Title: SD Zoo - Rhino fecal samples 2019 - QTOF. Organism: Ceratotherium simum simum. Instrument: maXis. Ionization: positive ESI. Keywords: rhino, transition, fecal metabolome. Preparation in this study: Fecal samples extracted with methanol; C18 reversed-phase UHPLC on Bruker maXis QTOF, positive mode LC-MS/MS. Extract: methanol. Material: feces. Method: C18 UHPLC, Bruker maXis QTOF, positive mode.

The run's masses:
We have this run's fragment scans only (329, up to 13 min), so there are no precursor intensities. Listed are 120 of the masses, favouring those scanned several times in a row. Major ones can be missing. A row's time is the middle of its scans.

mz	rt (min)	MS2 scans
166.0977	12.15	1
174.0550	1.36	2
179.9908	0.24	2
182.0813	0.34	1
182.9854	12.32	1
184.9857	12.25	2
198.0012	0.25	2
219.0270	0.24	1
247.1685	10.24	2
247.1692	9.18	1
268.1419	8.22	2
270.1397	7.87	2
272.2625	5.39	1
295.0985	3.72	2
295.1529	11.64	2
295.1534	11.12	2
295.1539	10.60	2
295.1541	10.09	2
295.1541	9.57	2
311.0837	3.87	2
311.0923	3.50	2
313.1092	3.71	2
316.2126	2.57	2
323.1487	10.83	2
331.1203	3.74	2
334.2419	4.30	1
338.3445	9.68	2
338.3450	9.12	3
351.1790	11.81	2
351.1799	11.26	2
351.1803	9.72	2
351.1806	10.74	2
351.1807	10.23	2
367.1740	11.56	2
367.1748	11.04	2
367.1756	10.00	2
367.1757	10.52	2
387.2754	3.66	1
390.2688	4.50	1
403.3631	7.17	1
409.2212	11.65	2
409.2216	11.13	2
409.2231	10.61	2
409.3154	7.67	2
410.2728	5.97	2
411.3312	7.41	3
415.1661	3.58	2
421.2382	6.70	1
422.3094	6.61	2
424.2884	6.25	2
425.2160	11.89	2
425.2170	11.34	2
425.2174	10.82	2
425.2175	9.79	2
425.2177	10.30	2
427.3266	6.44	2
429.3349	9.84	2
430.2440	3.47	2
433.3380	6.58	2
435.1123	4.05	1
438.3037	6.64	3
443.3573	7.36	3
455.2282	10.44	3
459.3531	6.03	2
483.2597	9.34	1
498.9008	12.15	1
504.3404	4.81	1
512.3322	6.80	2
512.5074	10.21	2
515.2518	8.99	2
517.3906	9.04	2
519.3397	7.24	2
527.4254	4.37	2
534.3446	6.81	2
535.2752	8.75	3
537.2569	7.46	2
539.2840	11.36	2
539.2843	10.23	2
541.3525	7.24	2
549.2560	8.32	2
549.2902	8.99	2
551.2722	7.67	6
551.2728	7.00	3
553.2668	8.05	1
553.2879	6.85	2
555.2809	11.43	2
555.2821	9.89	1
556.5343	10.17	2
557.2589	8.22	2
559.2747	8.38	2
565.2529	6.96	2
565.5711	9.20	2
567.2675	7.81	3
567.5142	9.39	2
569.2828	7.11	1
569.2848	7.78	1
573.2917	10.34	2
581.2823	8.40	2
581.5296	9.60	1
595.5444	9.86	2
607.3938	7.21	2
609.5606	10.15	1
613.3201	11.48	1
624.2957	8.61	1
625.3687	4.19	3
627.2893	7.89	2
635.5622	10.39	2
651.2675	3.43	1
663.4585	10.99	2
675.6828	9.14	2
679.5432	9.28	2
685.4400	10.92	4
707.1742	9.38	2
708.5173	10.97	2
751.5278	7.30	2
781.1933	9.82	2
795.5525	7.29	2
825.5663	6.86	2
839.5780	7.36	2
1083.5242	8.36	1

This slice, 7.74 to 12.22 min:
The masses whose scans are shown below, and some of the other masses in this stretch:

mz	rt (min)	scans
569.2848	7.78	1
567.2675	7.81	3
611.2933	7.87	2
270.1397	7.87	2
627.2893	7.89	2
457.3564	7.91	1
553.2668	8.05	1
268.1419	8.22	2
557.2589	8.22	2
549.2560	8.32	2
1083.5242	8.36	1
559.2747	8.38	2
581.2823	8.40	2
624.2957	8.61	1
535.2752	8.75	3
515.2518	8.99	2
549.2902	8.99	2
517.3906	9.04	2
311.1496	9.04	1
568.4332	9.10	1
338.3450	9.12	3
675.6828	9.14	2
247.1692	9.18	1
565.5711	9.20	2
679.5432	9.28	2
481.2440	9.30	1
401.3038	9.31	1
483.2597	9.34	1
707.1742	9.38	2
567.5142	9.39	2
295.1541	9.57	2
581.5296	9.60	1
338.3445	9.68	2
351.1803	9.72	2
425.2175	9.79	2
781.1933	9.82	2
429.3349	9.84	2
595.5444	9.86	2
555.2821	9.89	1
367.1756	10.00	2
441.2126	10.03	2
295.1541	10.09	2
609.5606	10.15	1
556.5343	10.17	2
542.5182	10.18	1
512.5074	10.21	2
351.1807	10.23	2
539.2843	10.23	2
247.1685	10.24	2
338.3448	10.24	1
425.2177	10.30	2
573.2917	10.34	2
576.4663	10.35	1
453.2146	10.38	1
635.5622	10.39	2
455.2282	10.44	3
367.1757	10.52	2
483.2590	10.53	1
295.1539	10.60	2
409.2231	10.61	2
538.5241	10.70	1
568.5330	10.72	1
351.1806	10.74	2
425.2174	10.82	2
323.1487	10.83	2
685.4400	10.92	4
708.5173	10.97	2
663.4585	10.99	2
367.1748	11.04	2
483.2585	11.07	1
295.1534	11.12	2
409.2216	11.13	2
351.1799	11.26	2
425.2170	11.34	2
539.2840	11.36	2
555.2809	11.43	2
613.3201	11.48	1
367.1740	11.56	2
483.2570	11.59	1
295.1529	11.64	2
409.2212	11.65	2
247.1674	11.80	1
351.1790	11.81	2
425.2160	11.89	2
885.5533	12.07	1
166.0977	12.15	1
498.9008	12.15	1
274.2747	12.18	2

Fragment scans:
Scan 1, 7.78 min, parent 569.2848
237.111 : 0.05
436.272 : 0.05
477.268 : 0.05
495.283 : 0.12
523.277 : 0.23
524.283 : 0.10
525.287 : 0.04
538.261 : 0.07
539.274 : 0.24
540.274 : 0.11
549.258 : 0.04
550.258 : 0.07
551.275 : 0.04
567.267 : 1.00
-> Mass differences fit CH2O to 539.274, CH2O2 to 523.277, C2H2O3 to 495.283. Candidate ion formulas, none certain: C29H42N2NaO8+, score 0.42; C25H45O14+, score 0.34; C26H41N4O10+, score 0.10. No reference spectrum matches.

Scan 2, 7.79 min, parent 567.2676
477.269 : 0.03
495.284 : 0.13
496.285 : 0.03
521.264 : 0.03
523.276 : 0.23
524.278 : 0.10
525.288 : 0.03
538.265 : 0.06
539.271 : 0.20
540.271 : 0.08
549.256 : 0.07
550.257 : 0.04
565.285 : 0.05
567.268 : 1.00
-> Mass differences fit H2O to 549.256, CO to 539.271, CO2 to 523.276, CH2O2 to 521.264. Candidate ion formulas, none certain: C29H40N2NaO8+, score 0.62; C35H39N2O3S+, score 0.35. If right, neutral C29H40N2O8, [M+Na]+. Assuming C29H40N2NaO8+: peaks explained: 549.256 C29H38N2NaO7+, 539.271 C28H40N2NaO7+, 523.276 C28H40N2NaO6+, 521.264 C28H38N2NaO6+. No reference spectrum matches.

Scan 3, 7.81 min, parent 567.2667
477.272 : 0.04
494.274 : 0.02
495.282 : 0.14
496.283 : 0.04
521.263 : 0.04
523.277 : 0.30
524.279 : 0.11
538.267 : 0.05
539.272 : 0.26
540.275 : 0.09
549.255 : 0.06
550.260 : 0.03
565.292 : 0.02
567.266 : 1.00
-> Mass differences fit H2O to 549.255, CO to 539.272, CO2 to 523.277, CH2O2 to 521.263. No formula scored well. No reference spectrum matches.

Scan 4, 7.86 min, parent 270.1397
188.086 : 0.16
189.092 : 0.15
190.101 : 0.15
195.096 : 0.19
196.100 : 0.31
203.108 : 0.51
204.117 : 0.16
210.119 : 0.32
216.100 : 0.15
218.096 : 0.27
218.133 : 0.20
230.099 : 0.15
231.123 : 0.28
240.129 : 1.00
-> Mass differences fit CH2O to 240.129, C2H4O2 to 210.119. No formula scored well. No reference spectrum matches.

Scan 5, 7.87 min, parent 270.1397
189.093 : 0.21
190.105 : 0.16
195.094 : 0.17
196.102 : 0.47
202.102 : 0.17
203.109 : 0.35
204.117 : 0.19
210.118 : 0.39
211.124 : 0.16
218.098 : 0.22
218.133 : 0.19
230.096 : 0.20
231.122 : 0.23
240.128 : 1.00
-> Mass differences fit CH2O to 240.128, C2H4O2 to 210.118. No formula scored well. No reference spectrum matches.

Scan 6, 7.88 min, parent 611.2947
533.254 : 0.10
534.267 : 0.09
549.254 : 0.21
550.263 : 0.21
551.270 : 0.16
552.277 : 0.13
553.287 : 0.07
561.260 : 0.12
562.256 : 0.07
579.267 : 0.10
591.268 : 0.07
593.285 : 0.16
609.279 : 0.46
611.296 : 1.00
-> Mass differences fit H2O to 593.285, CH4O to 579.267. No formula scored well. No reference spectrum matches.

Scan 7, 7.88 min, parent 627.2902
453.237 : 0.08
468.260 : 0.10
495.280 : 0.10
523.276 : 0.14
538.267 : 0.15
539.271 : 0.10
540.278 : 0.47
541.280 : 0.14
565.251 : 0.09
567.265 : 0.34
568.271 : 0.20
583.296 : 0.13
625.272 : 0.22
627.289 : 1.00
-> Candidate ion formulas, none certain: C27H47O16+, score 0.42; C28H43N4O12+, score 0.10. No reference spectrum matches.

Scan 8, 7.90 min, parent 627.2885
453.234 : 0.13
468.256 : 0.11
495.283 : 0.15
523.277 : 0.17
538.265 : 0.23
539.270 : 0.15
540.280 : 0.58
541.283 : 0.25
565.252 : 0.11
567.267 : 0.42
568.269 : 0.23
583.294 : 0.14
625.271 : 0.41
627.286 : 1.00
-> Mass differences fit C2H4O2 to 567.267. Candidate ion formulas, none certain: C27H47O16+, score 0.44. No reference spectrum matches.

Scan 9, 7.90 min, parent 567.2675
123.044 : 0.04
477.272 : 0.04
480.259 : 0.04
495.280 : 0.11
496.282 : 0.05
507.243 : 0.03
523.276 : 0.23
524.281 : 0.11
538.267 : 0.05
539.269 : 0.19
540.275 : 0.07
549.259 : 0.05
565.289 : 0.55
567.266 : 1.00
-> Mass differences fit H2O to 549.259, CO2 to 523.276. No formula scored well. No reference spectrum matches.

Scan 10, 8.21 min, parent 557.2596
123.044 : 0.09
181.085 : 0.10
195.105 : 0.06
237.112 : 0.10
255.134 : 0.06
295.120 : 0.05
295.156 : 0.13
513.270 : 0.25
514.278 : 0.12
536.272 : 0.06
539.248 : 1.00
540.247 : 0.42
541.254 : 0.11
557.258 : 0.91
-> Mass differences fit H2O to 539.248, CO2 to 513.270. No formula scored well. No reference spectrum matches.

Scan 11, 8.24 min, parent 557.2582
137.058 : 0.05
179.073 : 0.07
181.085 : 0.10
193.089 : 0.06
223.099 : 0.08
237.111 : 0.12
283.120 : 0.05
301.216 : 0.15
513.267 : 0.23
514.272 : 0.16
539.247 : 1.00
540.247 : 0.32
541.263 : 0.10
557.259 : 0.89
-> Mass differences fit H2O to 539.247, CO2 to 513.267. No formula scored well. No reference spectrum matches.

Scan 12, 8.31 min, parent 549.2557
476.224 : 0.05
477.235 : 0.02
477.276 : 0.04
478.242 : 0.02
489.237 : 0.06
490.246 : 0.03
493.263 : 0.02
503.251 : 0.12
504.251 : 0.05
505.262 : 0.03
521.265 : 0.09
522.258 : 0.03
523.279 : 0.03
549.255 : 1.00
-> Mass differences fit CH2O2 to 503.251, C2H4O2 to 489.237. Candidate ion formulas, none certain: C26H37N4O9+, score 0.15. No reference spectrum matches.

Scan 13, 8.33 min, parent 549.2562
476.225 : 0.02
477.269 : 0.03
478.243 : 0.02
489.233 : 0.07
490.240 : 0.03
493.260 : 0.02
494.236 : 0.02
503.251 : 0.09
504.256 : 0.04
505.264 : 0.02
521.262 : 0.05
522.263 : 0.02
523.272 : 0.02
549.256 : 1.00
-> Mass differences fit CO to 521.262, CO2 to 505.264, CH2O2 to 503.251, C2H4O2 to 489.233. Candidate ion formulas, none certain: C26H37N4O9+, score 0.19. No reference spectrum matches.

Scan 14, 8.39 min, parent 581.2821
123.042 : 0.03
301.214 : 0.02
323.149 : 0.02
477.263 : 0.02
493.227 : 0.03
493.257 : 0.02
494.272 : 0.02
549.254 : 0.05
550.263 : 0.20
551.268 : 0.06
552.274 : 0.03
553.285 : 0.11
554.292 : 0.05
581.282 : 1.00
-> Mass differences fit CO to 553.285, CH4O to 549.254. No formula scored well. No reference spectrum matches.

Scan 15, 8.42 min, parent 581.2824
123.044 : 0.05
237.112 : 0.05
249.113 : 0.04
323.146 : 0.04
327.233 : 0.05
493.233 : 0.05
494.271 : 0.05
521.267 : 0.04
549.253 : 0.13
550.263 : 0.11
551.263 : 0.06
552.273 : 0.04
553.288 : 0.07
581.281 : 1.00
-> Mass differences fit CO to 553.288, CH4O to 549.253. No formula scored well. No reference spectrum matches.

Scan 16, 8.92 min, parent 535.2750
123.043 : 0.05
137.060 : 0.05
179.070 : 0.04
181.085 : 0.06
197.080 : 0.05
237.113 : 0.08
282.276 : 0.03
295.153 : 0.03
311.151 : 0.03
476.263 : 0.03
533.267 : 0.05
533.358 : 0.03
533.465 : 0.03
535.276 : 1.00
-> No formula scored well. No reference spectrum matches.

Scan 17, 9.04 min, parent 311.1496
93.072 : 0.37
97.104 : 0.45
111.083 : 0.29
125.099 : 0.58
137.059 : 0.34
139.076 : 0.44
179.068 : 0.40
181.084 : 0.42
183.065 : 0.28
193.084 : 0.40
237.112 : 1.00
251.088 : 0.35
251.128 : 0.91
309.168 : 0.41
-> Best ion formula, uncertain: C16H23O6+. (p = 0.87).
Peak formulas, by exact mass: 137.059 = C8H9O2+; 139.076 = C8H11O2+; 183.065 = C9H11O4+; 251.128 = C14H19O4+ (C2H4O2 lost)
Structure candidates for C16H22O6 [M+H]+, most likely first: Dihydropyrenophorin, CC1CCC(=O)C=CC(=O)OC(C)CCC(O)C=CC(=O)O1 0.13; not listed 0.87

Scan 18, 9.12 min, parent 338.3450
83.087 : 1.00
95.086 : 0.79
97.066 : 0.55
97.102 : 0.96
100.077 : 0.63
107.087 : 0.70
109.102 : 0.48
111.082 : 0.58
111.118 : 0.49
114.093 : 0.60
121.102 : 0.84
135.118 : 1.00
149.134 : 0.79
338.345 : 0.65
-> By mass alone: 121.102 C9H13+, 114.093 C6H12NO+, 111.118 C8H15+, 111.082 C7H11O+, 109.102 C8H13+, 107.087 C8H11+, 100.077 C5H10NO+, 97.102 C7H13+, 97.066 C6H9O+, 95.086 C7H11+, 83.087 C6H11+. No formula scored well. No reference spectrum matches.

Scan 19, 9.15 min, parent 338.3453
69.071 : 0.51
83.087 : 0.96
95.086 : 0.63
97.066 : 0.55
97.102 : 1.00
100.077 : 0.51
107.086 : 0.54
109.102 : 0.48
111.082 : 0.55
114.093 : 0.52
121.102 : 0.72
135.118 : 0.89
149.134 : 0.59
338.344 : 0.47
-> A weak lead: FA 22:1 amide, C22H43NO, [M+H]+. (p = 0.51).
Peak formulas, by exact mass: 69.071 = C5H9+; 83.087 = C6H11+; 95.086 = C7H11+; 97.066 = C6H9O+; 97.102 = C7H13+; 100.077 = C5H10NO+; 107.086 = C8H11+; 109.102 = C8H13+; 111.082 = C7H11O+; 121.102 = C9H13+; 135.118 = C10H15+; 149.134 = C11H17+; 338.344 = precursor

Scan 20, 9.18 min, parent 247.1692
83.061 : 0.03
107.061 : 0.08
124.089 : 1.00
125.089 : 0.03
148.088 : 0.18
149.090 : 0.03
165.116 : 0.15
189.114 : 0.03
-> Best ion formula, uncertain: C16H23O2+. (p = 0.54)

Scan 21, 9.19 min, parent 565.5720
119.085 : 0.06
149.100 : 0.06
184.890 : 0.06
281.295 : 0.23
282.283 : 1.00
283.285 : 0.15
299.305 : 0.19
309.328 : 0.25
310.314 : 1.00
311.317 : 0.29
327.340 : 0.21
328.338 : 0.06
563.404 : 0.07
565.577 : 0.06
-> Best ion formula, uncertain: C36H73N2O2+. This scan alone may not settle the call. Some main peaks are unassigned, so the spectrum may be mixed.

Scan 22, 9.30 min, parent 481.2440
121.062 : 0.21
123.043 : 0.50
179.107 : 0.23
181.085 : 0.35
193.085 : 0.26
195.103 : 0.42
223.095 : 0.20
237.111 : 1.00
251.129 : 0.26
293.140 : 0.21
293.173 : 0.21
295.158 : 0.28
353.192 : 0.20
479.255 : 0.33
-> Best ion formula, uncertain: C23H38NaO9+. This scan alone may not settle the call. (p = 0.68).
Peak formulas, by exact mass: 121.062 = C6H10NaO+; 179.107 = C11H15O2+; 181.085 = C8H14NaO3+; 193.085 = C11H13O3+; 195.103 = C11H15O3+; 223.095 = C10H16NaO4+; 251.129 = C14H19O4+; 293.140 = C16H21O5+; 353.192 = C17H30NaO6+

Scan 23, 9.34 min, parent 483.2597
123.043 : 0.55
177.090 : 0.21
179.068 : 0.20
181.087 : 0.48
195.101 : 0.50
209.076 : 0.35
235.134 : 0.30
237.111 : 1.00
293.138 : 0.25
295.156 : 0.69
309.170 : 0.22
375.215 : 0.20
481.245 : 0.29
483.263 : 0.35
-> Best ion formula, uncertain: C23H40NaO9+. This scan alone may not settle the call. (p = 0.68).
Peak formulas, by exact mass: 179.068 = C8H12NaO3+; 181.087 = C10H13O3+; 195.101 = C11H15O3+; 235.134 = C14H19O3+; 293.138 = C14H22NaO5+; 295.156 = C16H23O5+

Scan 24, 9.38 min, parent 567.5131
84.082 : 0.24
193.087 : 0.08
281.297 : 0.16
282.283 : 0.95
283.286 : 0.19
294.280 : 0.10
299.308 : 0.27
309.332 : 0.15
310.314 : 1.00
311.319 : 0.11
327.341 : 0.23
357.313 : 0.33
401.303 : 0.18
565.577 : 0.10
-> The ion is C34H67N2O4+. This scan alone may not settle the call. Some main peaks are unassigned, so the spectrum may be mixed.

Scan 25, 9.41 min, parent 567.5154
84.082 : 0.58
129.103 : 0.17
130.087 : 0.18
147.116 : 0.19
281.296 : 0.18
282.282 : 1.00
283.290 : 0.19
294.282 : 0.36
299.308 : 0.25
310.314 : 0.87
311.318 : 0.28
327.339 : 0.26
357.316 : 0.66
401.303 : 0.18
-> By mass alone: 130.087 C6H12NO2+, 84.082 C5H10N+. No formula scored well. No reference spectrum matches.

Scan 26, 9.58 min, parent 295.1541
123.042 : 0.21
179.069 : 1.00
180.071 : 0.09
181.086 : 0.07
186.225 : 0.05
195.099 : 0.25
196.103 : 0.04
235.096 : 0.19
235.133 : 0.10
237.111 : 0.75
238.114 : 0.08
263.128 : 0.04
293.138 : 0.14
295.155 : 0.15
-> Best ion formula, uncertain: C14H24NaO5+. (p = 0.80).
Peak formulas, by exact mass: 179.069 = C8H12NaO3+; 181.086 = C10H13O3+; 195.099 = C9H16NaO3+; 235.096 = C11H16NaO4+ (C3H8O lost); 235.133 = C14H19O3+; 263.128 = C13H20NaO4+ (CH4O lost); 295.155 = precursor
Structure candidates for C14H24O5 [M+Na]+, most likely first: 1,2-bis[(4S)-2,2-dimethyl-1,3-dioxolan-4-yl]but-3-en-2-ol, C=CC(O)(CC1COC(C)(C)O1)C1COC(C)(C)O1 0.16; not listed 0.84

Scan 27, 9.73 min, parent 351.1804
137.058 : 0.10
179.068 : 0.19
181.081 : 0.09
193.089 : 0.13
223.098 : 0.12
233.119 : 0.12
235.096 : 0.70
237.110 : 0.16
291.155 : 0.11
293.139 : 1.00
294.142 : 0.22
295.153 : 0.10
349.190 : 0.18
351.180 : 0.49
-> C17H28NaO6+; most likely C17H28O6 as [M+Na]+. No structure assigned.

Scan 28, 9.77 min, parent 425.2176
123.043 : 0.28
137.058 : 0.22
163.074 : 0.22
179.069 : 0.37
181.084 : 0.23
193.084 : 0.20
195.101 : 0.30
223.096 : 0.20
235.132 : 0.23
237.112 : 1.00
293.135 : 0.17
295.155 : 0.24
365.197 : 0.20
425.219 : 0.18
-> C20H34NaO8+; most likely C20H34O8 as [M+Na]+. No structure assigned. (p = 0.89).
Peak formulas, by exact mass: 137.058 = C6H10NaO2+; 163.074 = C8H12NaO2+; 181.084 = C8H14NaO3+; 193.084 = C9H14NaO3+; 223.096 = C12H15O4+; 293.135 = C14H22NaO5+; 295.155 = C16H23O5+; 425.219 = precursor

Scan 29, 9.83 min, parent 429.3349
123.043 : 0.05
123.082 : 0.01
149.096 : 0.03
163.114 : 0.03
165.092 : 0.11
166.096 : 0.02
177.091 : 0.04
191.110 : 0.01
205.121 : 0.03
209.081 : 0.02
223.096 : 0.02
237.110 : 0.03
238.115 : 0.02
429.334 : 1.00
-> Best ion formula, uncertain: C28H45O3+. This spectrum alone may not be enough to confirm it. (p = 0.56).
Peak formulas, by exact mass: 149.096 = C10H13O+; 165.092 = C10H13O2+; 177.091 = C11H13O2+; 205.121 = C13H17O2+; 429.334 = precursor

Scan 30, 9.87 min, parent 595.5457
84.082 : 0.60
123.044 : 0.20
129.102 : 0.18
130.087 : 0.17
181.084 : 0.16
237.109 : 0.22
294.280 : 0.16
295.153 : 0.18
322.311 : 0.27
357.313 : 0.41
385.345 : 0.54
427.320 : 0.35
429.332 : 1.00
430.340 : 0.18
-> The ion is C36H71N2O4+.

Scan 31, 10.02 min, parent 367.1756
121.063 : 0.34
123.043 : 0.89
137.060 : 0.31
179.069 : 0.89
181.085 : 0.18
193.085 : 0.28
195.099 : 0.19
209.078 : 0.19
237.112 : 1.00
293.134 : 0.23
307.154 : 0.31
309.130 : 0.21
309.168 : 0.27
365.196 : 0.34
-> Best ion formula, uncertain: C17H28NaO7+. This scan alone may not settle the call. (p = 0.66).
Peak formulas, by exact mass: 121.063 = C6H10NaO+; 137.060 = C8H9O2+; 193.085 = C11H13O3+; 195.099 = C9H16NaO3+; 209.078 = C9H14NaO4+; 293.134 = C14H22NaO5+ (C3H6O2 lost); 307.154 = C17H23O5+; 309.130 = C14H22NaO6+ (C3H6O lost)

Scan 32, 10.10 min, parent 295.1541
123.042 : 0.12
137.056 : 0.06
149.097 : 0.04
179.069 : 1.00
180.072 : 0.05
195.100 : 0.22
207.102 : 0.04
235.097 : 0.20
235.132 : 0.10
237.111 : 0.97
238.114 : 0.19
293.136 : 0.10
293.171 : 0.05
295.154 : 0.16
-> Best ion formula, uncertain: C14H24NaO5+. (p = 0.80).
Peak formulas, by exact mass: 179.069 = C8H12NaO3+; 195.100 = C9H16NaO3+; 295.154 = precursor
Structure candidates for C14H24O5 [M+Na]+, most likely first: 1,2-bis[(4S)-2,2-dimethyl-1,3-dioxolan-4-yl]but-3-en-2-ol, C=CC(O)(CC1COC(C)(C)O1)C1COC(C)(C)O1 0.16; not listed 0.84

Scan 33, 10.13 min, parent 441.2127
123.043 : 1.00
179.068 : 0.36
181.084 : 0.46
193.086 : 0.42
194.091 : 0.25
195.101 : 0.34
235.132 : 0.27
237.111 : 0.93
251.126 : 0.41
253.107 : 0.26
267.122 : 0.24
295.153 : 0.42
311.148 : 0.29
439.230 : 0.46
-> C20H34NaO9+; most likely C20H34O9 as [M+Na]+. No structure assigned. This scan alone may not settle the call. (p = 0.72).
Peak formulas, by exact mass: 179.068 = C8H12NaO3+; 181.084 = C8H14NaO3+; 193.086 = C11H13O3+; 195.101 = C11H15O3+; 253.107 = C13H17O5+

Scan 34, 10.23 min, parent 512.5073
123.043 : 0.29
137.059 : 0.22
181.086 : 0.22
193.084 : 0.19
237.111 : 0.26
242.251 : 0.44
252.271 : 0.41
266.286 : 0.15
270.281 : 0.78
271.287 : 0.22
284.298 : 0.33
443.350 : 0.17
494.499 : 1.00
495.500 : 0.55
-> The ion is C32H66NO3+. This scan alone may not settle the call.

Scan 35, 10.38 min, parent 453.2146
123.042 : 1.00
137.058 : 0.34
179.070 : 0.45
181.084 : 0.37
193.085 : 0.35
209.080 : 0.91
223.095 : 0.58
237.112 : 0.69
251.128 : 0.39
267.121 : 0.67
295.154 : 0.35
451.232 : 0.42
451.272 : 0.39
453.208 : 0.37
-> C21H34NaO9+; most likely C21H34O9 as [M+Na]+. No structure assigned. (p = 0.75).
Peak formulas, by exact mass: 137.058 = C6H10NaO2+; 179.070 = C10H11O3+; 181.084 = C8H14NaO3+; 251.128 = C14H19O4+; 295.154 = C16H23O5+; 453.208 = precursor

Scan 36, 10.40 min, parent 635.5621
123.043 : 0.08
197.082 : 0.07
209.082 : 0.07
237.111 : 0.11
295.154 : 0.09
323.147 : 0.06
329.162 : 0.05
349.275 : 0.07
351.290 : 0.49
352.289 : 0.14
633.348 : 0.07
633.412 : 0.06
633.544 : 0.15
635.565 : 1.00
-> Best ion formula, uncertain: C40H75O5+. (p = 0.53).
Peak formulas, by exact mass: 197.082 = C10H13O4+; 209.082 = C11H13O4+; 349.275 = C22H37O3+; 351.290 = C22H39O3+; 635.565 = precursor

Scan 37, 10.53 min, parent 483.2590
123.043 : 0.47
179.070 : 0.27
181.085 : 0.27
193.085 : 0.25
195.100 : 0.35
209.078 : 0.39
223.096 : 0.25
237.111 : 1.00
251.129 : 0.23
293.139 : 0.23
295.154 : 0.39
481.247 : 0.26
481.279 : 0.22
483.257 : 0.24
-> Best ion formula, uncertain: C23H40NaO9+. This scan alone may not settle the call. (p = 0.55).
Peak formulas, by exact mass: 179.070 = C10H11O3+; 181.085 = C10H13O3+; 195.100 = C9H16NaO3+; 209.078 = C9H14NaO4+; 251.129 = C14H19O4+; 483.257 = precursor

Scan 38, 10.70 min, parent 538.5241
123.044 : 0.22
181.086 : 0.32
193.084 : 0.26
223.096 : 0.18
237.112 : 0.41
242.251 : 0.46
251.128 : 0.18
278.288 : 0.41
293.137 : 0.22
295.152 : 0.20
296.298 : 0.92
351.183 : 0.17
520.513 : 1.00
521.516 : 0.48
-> The ion is C34H68NO3+. This scan alone may not settle the call.

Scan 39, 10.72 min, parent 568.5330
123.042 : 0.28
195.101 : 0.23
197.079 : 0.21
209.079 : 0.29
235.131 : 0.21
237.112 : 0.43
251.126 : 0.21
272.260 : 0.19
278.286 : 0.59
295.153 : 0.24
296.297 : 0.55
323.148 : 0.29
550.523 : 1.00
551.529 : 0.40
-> C35H70NO4+; most likely C35H69NO4 as [M+H]+. No structure assigned.

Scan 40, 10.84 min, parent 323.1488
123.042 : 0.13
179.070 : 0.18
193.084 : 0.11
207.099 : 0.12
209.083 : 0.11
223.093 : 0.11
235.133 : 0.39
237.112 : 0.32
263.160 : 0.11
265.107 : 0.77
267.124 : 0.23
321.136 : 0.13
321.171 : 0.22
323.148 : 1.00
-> Best ion formula, uncertain: C15H24NaO6+. This spectrum alone may not be enough to confirm it. (p = 0.72).
Peak formulas, by exact mass: 179.070 = C10H11O3+; 193.084 = C9H14NaO3+; 207.099 = C10H16NaO3+; 223.093 = C10H16NaO4+; 235.133 = C14H19O3+; 267.124 = C14H19O5+; 323.148 = precursor

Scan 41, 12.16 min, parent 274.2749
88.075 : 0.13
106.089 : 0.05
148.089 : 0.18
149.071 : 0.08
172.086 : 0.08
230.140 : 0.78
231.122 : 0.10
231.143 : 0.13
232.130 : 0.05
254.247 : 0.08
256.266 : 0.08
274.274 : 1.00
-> Best ion formula, uncertain: C16H36NO2+. This scan alone may not settle the call.

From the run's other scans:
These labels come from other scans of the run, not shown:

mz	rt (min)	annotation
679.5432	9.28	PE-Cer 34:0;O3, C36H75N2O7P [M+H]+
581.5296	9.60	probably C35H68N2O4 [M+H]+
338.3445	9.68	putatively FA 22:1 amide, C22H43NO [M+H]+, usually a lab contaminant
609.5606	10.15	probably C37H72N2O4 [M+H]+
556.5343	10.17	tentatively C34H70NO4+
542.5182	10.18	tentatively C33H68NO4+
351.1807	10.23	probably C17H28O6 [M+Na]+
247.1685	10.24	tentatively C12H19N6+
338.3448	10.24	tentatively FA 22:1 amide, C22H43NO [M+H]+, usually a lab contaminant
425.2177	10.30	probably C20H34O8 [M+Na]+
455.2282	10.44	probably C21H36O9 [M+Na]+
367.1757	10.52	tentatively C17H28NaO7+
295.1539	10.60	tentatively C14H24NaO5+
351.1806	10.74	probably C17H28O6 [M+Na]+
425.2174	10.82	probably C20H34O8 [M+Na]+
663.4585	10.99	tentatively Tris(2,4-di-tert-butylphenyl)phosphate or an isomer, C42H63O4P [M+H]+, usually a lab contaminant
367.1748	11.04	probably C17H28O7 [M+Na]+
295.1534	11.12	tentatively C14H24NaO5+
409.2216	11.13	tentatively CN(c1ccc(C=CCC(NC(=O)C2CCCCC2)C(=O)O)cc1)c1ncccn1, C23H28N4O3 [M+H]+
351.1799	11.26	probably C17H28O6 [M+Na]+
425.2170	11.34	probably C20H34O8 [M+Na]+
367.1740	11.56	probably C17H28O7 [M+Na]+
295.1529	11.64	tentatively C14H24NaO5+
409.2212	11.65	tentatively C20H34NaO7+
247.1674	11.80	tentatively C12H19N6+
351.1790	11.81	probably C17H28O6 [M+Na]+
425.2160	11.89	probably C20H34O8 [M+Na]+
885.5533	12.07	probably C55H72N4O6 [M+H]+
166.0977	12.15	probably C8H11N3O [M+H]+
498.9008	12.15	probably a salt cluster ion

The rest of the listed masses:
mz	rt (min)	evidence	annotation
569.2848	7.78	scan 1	unknown
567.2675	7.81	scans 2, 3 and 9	unknown
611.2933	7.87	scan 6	unknown
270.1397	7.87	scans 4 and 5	unknown
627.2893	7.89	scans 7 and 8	unknown
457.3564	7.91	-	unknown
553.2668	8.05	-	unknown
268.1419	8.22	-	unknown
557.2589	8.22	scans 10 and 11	unknown
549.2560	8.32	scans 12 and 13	unknown
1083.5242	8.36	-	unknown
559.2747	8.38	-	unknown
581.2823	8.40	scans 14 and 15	unknown
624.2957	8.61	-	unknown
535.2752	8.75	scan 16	unknown
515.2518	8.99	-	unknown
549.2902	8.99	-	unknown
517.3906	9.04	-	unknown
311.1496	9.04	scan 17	tentatively C16H23O6+
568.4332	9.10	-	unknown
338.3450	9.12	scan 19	tentatively FA 22:1 amide, C22H43NO [M+H]+, usually a lab contaminant
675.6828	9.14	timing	probably [2M+H]+ of the molecule that gives 338.3450 (tentatively FA 22:1 amide), usually a lab contaminant
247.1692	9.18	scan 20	tentatively C16H23O2+
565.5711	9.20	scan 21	tentatively C36H73N2O2+ (the spectrum may be mixed)
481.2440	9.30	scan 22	tentatively C23H38NaO9+
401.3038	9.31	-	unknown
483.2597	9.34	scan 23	tentatively C23H40NaO9+
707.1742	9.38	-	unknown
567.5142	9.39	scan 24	probably C34H67N2O4+ (the spectrum may be mixed)
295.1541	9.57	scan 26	tentatively C14H24NaO5+
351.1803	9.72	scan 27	probably C17H28O6 [M+Na]+
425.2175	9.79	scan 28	probably C20H34O8 [M+Na]+
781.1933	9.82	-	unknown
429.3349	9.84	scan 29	tentatively C28H45O3+
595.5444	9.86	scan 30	probably C36H71N2O4+
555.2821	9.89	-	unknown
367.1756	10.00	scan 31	tentatively C17H28NaO7+
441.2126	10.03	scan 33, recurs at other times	probably C20H34O9 [M+Na]+ (perhaps background, or a peak's tail)
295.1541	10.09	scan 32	tentatively C14H24NaO5+
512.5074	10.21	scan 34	probably C32H66NO3+
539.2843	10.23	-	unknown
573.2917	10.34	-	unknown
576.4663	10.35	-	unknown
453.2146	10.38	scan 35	probably C21H34O9 [M+Na]+
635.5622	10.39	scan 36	tentatively C40H75O5+
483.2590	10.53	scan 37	tentatively C23H40NaO9+
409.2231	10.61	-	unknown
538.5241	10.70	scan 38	probably C34H68NO3+
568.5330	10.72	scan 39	probably C35H69NO4 [M+H]+
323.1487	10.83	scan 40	tentatively C15H24NaO6+
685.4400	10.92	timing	probably [M+Na]+ of the molecule that gives 663.4585 (tentatively Tris(2,4-di-tert-butylphenyl)phosphate or an isomer), usually a lab contaminant
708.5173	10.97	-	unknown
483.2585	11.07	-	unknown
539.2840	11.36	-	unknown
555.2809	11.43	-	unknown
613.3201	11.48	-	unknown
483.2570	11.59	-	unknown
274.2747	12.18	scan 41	tentatively C16H36NO2+

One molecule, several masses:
- At 9.12 min, 2 masses probably come from one molecule, tentatively FA 22:1 amide (C22H43NO), usually a lab contaminant: 338.3450 [M+H]+ and 675.6828 [2M+H]+.
- At 10.99 min, 2 masses probably come from one molecule, tentatively Tris(2,4-di-tert-butylphenyl)phosphate or an isomer (C42H63O4P), usually a lab contaminant: 663.4585 [M+H]+ and 685.4400 [M+Na]+.